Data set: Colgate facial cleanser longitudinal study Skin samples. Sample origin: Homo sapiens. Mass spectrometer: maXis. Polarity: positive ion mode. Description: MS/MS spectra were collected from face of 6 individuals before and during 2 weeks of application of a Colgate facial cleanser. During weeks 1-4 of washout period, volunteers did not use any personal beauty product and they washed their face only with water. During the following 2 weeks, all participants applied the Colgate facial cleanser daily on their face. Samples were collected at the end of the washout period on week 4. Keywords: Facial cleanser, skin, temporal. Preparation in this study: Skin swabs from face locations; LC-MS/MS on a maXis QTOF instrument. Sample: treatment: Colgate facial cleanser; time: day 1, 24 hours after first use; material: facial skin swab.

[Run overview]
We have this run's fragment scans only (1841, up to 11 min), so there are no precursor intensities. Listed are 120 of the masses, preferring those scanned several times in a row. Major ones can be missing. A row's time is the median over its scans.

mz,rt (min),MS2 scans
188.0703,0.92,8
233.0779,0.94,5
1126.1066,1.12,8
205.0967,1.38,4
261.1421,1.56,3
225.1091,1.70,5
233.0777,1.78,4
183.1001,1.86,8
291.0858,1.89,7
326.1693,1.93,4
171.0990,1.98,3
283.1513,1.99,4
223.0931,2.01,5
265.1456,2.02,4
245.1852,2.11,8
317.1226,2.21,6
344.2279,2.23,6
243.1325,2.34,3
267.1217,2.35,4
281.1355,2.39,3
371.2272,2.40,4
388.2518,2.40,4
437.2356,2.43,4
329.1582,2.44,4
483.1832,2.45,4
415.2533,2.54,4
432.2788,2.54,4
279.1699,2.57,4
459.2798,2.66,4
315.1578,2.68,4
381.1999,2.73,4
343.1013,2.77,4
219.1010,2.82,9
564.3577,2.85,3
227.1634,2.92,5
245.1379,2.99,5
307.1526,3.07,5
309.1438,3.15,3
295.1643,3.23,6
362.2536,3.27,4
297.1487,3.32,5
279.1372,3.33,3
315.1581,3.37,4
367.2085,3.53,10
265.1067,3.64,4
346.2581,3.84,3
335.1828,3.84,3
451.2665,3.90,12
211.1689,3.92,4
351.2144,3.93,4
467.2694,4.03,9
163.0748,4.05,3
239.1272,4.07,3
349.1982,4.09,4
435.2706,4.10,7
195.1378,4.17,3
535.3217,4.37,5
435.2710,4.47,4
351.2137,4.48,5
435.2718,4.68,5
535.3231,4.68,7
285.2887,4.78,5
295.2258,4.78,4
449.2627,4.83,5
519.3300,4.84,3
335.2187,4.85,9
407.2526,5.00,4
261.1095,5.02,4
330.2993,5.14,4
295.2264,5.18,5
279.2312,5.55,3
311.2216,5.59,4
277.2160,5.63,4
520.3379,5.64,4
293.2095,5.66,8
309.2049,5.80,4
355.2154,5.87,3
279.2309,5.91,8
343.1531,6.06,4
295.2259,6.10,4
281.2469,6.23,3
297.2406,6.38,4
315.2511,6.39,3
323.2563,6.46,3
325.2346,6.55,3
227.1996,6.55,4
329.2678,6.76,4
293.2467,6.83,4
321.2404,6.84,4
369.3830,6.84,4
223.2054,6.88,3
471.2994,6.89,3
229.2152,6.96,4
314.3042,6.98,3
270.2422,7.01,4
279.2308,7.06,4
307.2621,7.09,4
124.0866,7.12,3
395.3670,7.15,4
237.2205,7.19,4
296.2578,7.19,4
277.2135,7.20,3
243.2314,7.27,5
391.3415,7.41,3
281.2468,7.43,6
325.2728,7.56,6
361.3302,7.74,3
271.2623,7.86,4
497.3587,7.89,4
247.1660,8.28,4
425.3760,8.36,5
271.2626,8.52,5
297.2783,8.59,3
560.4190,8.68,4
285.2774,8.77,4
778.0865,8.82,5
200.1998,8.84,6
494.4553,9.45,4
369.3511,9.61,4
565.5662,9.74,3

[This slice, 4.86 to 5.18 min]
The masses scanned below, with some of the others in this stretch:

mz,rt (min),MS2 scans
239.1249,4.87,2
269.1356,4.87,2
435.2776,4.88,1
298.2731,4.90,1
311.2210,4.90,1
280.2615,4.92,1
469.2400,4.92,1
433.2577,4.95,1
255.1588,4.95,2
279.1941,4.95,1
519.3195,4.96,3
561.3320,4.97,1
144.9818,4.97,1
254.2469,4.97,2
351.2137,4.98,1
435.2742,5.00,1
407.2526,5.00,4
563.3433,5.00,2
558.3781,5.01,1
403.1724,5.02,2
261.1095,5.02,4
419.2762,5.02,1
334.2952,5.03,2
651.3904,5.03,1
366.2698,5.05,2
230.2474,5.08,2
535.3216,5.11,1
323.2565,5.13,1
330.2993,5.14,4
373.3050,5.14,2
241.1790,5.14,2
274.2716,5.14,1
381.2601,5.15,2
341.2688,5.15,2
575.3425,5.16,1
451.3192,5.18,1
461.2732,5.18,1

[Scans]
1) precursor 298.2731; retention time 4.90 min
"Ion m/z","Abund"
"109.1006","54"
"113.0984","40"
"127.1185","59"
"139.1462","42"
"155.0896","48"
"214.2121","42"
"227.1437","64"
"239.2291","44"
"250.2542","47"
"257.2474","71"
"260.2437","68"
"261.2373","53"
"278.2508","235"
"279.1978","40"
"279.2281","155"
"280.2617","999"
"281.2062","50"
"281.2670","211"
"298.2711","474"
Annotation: C18H36NO2+; most likely C18H35NO2 as [M+H]+. No structure assigned. Confidence 0.81.
Annotated peaks: 298.2711 C18H36NO2+ precursor; 280.2617 C18H34NO+ (loss of H2O); 257.2474 C16H33O2+ (loss of C2H3N); 109.1006 C8H13+ (loss of C10H23NO2)

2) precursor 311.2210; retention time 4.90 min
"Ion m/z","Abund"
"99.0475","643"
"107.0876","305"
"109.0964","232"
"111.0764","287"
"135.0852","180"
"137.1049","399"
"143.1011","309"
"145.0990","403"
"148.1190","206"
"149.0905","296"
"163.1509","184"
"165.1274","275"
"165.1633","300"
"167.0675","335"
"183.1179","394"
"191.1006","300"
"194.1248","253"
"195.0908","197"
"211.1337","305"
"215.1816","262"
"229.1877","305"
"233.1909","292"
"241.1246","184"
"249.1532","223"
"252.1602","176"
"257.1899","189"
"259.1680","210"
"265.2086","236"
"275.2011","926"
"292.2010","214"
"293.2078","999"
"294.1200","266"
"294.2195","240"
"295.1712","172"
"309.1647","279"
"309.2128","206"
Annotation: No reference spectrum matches. No confident formula. Losses from the precursor: 2 H2O to 275.2011, 3 H2O to 257.1899, C6H10O4 to 165.1633. Low-mass fragments fit 165.1633 C12H21+.

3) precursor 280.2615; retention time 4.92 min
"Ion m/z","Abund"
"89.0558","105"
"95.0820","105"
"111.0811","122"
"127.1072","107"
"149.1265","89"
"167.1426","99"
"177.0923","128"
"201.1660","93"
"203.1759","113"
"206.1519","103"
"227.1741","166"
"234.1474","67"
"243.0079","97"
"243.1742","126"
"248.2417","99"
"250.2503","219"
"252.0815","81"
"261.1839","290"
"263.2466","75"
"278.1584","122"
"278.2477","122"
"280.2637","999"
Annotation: Ion formula probably C18H34NO+. A better scan would help confirm this.

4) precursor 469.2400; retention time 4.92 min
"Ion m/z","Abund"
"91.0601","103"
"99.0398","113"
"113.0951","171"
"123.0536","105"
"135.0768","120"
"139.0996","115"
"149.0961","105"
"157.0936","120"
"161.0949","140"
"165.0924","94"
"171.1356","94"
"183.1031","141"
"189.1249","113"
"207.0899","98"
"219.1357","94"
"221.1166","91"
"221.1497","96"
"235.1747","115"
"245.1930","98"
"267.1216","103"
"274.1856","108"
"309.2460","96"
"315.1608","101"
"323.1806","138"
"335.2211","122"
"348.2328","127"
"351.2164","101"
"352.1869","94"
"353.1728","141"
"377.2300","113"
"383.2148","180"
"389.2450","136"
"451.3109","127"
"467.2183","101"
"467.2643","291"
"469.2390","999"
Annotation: Ion formula probably C22H38NaO9+. This spectrum alone may not be enough to confirm it.

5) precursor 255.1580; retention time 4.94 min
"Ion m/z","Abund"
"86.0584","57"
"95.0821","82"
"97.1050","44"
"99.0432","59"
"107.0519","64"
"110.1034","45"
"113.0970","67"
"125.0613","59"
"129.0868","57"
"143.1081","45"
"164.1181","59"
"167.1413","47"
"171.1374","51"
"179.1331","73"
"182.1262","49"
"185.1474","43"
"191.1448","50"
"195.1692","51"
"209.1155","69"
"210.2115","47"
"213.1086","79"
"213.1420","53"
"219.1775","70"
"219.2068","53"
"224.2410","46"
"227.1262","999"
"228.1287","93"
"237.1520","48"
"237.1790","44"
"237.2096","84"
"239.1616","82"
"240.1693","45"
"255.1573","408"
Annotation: Ion formula probably C14H23O4+. Confidence 0.63.
Annotated peaks: 255.1573 C14H23O4+ precursor; 227.1262 C12H19O4+ (loss of C2H4); 209.1155 C12H17O3+ (loss of C2H6O); 171.1374 C10H19O2+ (loss of C4H4O2); 167.1413 C11H19O+ (loss of C3H4O3); 113.0970 C7H13O+ (loss of C7H10O3); 99.0432 C5H7O2+ (loss of C9H16O2)

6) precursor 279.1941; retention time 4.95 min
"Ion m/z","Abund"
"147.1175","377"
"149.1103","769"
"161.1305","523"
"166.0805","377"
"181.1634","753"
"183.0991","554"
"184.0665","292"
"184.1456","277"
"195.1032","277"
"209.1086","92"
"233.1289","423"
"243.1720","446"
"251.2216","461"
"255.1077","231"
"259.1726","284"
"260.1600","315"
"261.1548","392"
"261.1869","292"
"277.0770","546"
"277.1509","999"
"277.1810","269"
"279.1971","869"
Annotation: Ion formula probably C17H27O3+. A better scan would help confirm this.

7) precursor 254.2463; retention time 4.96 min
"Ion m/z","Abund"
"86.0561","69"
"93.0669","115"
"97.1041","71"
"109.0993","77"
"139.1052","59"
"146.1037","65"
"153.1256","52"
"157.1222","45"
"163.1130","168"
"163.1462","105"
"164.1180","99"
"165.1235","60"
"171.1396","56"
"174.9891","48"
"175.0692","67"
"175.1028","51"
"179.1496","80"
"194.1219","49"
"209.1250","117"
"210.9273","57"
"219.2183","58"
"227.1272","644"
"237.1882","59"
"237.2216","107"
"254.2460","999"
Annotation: Composition C16H32NO+; not identified further. A better scan would help confirm this. Much of the strong signal is not assigned to this ion.

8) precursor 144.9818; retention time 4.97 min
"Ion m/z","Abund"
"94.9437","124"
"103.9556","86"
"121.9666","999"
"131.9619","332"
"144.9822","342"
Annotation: Ion formula probably C5H2N2NaS+. A better scan would help confirm this. Much of the strong signal is not assigned to this ion.

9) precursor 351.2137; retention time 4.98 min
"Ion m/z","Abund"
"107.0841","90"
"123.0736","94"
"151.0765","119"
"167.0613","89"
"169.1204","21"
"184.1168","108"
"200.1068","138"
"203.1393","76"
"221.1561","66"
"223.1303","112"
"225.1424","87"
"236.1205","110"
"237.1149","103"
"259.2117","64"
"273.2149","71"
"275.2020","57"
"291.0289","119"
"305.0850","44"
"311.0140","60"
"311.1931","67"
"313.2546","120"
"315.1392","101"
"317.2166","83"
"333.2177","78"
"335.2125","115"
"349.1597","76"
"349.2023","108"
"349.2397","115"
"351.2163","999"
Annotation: Ion formula probably C20H31O5+. A better scan would help confirm this.

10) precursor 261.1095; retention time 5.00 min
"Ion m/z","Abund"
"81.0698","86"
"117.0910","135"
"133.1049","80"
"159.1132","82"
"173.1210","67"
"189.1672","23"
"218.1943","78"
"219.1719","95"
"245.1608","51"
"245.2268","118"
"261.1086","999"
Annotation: Ion formula probably C13H18NaO4+. A better scan would help confirm this.

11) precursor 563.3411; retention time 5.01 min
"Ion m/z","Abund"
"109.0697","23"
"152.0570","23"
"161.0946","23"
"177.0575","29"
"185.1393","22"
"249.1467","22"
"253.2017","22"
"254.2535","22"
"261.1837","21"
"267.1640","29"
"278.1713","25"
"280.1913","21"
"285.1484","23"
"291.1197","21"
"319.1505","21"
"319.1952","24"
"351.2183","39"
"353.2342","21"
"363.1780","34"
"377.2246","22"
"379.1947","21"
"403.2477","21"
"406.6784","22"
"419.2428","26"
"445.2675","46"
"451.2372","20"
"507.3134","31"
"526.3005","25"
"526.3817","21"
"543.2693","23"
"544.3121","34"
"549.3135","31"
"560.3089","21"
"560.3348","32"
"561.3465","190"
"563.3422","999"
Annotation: Composition C26H52NaO11+; not identified further. This ion alone may not settle the call.

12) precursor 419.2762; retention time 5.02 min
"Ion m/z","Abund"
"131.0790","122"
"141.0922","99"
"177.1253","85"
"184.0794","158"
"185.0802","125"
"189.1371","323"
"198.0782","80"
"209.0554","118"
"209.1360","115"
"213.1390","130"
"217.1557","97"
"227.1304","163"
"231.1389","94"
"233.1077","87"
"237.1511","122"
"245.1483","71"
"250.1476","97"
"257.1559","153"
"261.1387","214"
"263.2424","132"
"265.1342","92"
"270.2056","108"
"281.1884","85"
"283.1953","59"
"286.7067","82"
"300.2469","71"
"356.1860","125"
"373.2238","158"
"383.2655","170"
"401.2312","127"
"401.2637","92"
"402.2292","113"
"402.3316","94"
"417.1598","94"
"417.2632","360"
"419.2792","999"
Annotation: Ion formula probably C25H39O5+. A better scan would help confirm this.

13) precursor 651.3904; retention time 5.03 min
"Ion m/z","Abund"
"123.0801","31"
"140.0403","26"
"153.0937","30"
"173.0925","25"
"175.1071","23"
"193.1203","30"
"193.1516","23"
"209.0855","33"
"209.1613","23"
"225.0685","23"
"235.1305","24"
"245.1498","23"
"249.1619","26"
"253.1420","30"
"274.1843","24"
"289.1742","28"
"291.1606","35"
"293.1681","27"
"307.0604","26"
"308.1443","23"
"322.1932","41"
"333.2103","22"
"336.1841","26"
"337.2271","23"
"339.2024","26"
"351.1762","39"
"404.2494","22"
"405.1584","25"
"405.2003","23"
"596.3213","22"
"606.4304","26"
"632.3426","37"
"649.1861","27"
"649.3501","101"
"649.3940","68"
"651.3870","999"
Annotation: Ion formula probably C30H60NaO13+. This ion alone may not settle the call.

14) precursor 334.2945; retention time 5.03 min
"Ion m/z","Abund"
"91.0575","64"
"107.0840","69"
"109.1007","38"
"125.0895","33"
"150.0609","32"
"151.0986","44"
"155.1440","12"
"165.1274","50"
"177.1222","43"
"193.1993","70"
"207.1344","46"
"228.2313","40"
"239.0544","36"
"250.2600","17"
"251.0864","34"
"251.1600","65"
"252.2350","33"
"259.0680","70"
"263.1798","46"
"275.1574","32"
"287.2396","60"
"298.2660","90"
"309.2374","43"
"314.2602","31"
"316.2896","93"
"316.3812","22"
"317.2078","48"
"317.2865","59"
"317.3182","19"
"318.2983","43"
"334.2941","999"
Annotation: Ion formula probably C18H40NO4+. A better scan would help confirm this.

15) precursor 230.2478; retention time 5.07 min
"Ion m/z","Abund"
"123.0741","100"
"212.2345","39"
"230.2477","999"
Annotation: Composition C14H32NO+; not identified further. A better scan would help confirm this.

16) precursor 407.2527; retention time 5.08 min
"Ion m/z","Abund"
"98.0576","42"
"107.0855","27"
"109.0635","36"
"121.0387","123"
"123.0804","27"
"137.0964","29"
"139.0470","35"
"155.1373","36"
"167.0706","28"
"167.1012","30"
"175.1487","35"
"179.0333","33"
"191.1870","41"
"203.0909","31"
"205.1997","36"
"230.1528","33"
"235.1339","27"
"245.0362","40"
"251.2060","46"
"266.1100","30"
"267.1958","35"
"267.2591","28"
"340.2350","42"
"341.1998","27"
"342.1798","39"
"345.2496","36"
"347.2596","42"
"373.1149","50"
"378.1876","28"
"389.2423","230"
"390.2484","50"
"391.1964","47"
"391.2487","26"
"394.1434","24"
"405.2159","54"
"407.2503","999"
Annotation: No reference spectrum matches. Ranked ion formulas (unconfirmed): C22H35N2O5+, score 0.58. Top candidate: [M+H]+ of C22H34N2O5. If C22H35N2O5+: assigned product ions: 389.2423 C22H33N2O4+, 267.1958 C16H27O3+, 235.1339 C14H19O3+, 230.1528 C15H20NO+, 203.0909 C9H15O5+, 179.0333 C9H7O4+, 175.1487 C13H19+, 167.1012 C5H15N2O4+, 167.0706 C9H11O3+, 137.0964 C9H13O+, 123.0804 C8H11O+, 121.0387 C6H5N2O+, 109.0635 C7H9O+, 107.0855 C8H11+. Losses from the precursor: H2O to 389.2423.

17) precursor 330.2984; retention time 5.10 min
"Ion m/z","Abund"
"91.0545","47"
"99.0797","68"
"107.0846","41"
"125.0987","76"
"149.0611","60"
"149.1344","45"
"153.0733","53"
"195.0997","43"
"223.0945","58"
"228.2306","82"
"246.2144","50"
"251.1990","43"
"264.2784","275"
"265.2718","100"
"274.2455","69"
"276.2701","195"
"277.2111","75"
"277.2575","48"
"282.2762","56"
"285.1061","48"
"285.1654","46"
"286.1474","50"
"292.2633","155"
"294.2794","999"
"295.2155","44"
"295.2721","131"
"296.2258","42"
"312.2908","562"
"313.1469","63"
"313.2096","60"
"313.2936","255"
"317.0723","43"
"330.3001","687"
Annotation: Ion formula probably C19H40NO3+. Confidence 0.86.
Annotated peaks: 330.3001 C19H40NO3+ precursor; 312.2908 C19H38NO2+ (loss of H2O); 294.2794 C19H36NO+ (loss of 2 H2O); 282.2762 C18H36NO+ (loss of CH4O2); 228.2306 C14H30NO+ (loss of C5H10O2); 107.0846 C8H11+; 99.0797 C6H11O+; 91.0545 C7H7+

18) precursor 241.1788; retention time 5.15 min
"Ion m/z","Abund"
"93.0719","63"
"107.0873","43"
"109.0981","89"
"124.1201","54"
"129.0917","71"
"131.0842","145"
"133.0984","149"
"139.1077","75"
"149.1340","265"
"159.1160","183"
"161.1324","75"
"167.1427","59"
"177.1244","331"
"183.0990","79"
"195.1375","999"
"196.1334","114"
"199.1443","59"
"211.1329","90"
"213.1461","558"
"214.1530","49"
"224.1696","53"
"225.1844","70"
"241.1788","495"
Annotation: Composition C14H25O3+; not identified further. Confidence 0.96.
Annotated peaks: 241.1788 C14H25O3+ precursor; 213.1461 C12H21O3+ (loss of C2H4); 211.1329 C12H19O3+ (loss of C2H6); 195.1375 C12H19O2+ (loss of C2H6O); 167.1427 C11H19O+ (loss of C3H6O2); 161.1324 C12H17+; 159.1160 C12H15+; 131.0842 C10H11+; 129.0917 C7H13O2+ (loss of C7H12O)

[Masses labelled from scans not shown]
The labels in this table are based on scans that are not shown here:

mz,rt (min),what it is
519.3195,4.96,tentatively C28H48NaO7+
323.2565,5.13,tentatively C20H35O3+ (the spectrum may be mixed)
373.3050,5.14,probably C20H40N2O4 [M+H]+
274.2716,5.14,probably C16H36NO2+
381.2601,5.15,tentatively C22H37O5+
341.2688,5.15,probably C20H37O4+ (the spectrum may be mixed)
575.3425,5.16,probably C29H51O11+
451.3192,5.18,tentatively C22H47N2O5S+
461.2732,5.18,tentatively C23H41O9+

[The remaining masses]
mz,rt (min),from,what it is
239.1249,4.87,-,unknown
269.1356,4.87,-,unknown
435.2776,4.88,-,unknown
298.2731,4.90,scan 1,probably C18H35NO2 [M+H]+
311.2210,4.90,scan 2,unknown
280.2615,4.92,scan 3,tentatively C18H34NO+
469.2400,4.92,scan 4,tentatively C22H38NaO9+
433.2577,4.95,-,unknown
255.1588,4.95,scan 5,tentatively C14H23O4+
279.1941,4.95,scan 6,tentatively C17H27O3+
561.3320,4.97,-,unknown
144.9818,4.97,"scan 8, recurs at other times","tentatively C5H2N2NaS+ (the spectrum may be mixed) (perhaps background, or a peak's tail)"
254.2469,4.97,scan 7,probably C16H32NO+ (the spectrum may be mixed)
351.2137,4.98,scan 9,tentatively C20H31O5+
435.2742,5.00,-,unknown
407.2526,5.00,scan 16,unknown
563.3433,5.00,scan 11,probably C26H52NaO11+
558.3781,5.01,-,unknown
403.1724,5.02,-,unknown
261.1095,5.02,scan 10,tentatively C13H18NaO4+
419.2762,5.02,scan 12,tentatively C25H39O5+
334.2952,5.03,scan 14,tentatively C18H40NO4+
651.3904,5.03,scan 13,tentatively C30H60NaO13+
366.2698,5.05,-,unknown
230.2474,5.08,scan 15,probably C14H32NO+
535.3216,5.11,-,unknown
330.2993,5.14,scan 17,tentatively C19H40NO3+
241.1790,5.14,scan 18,C14H25O3+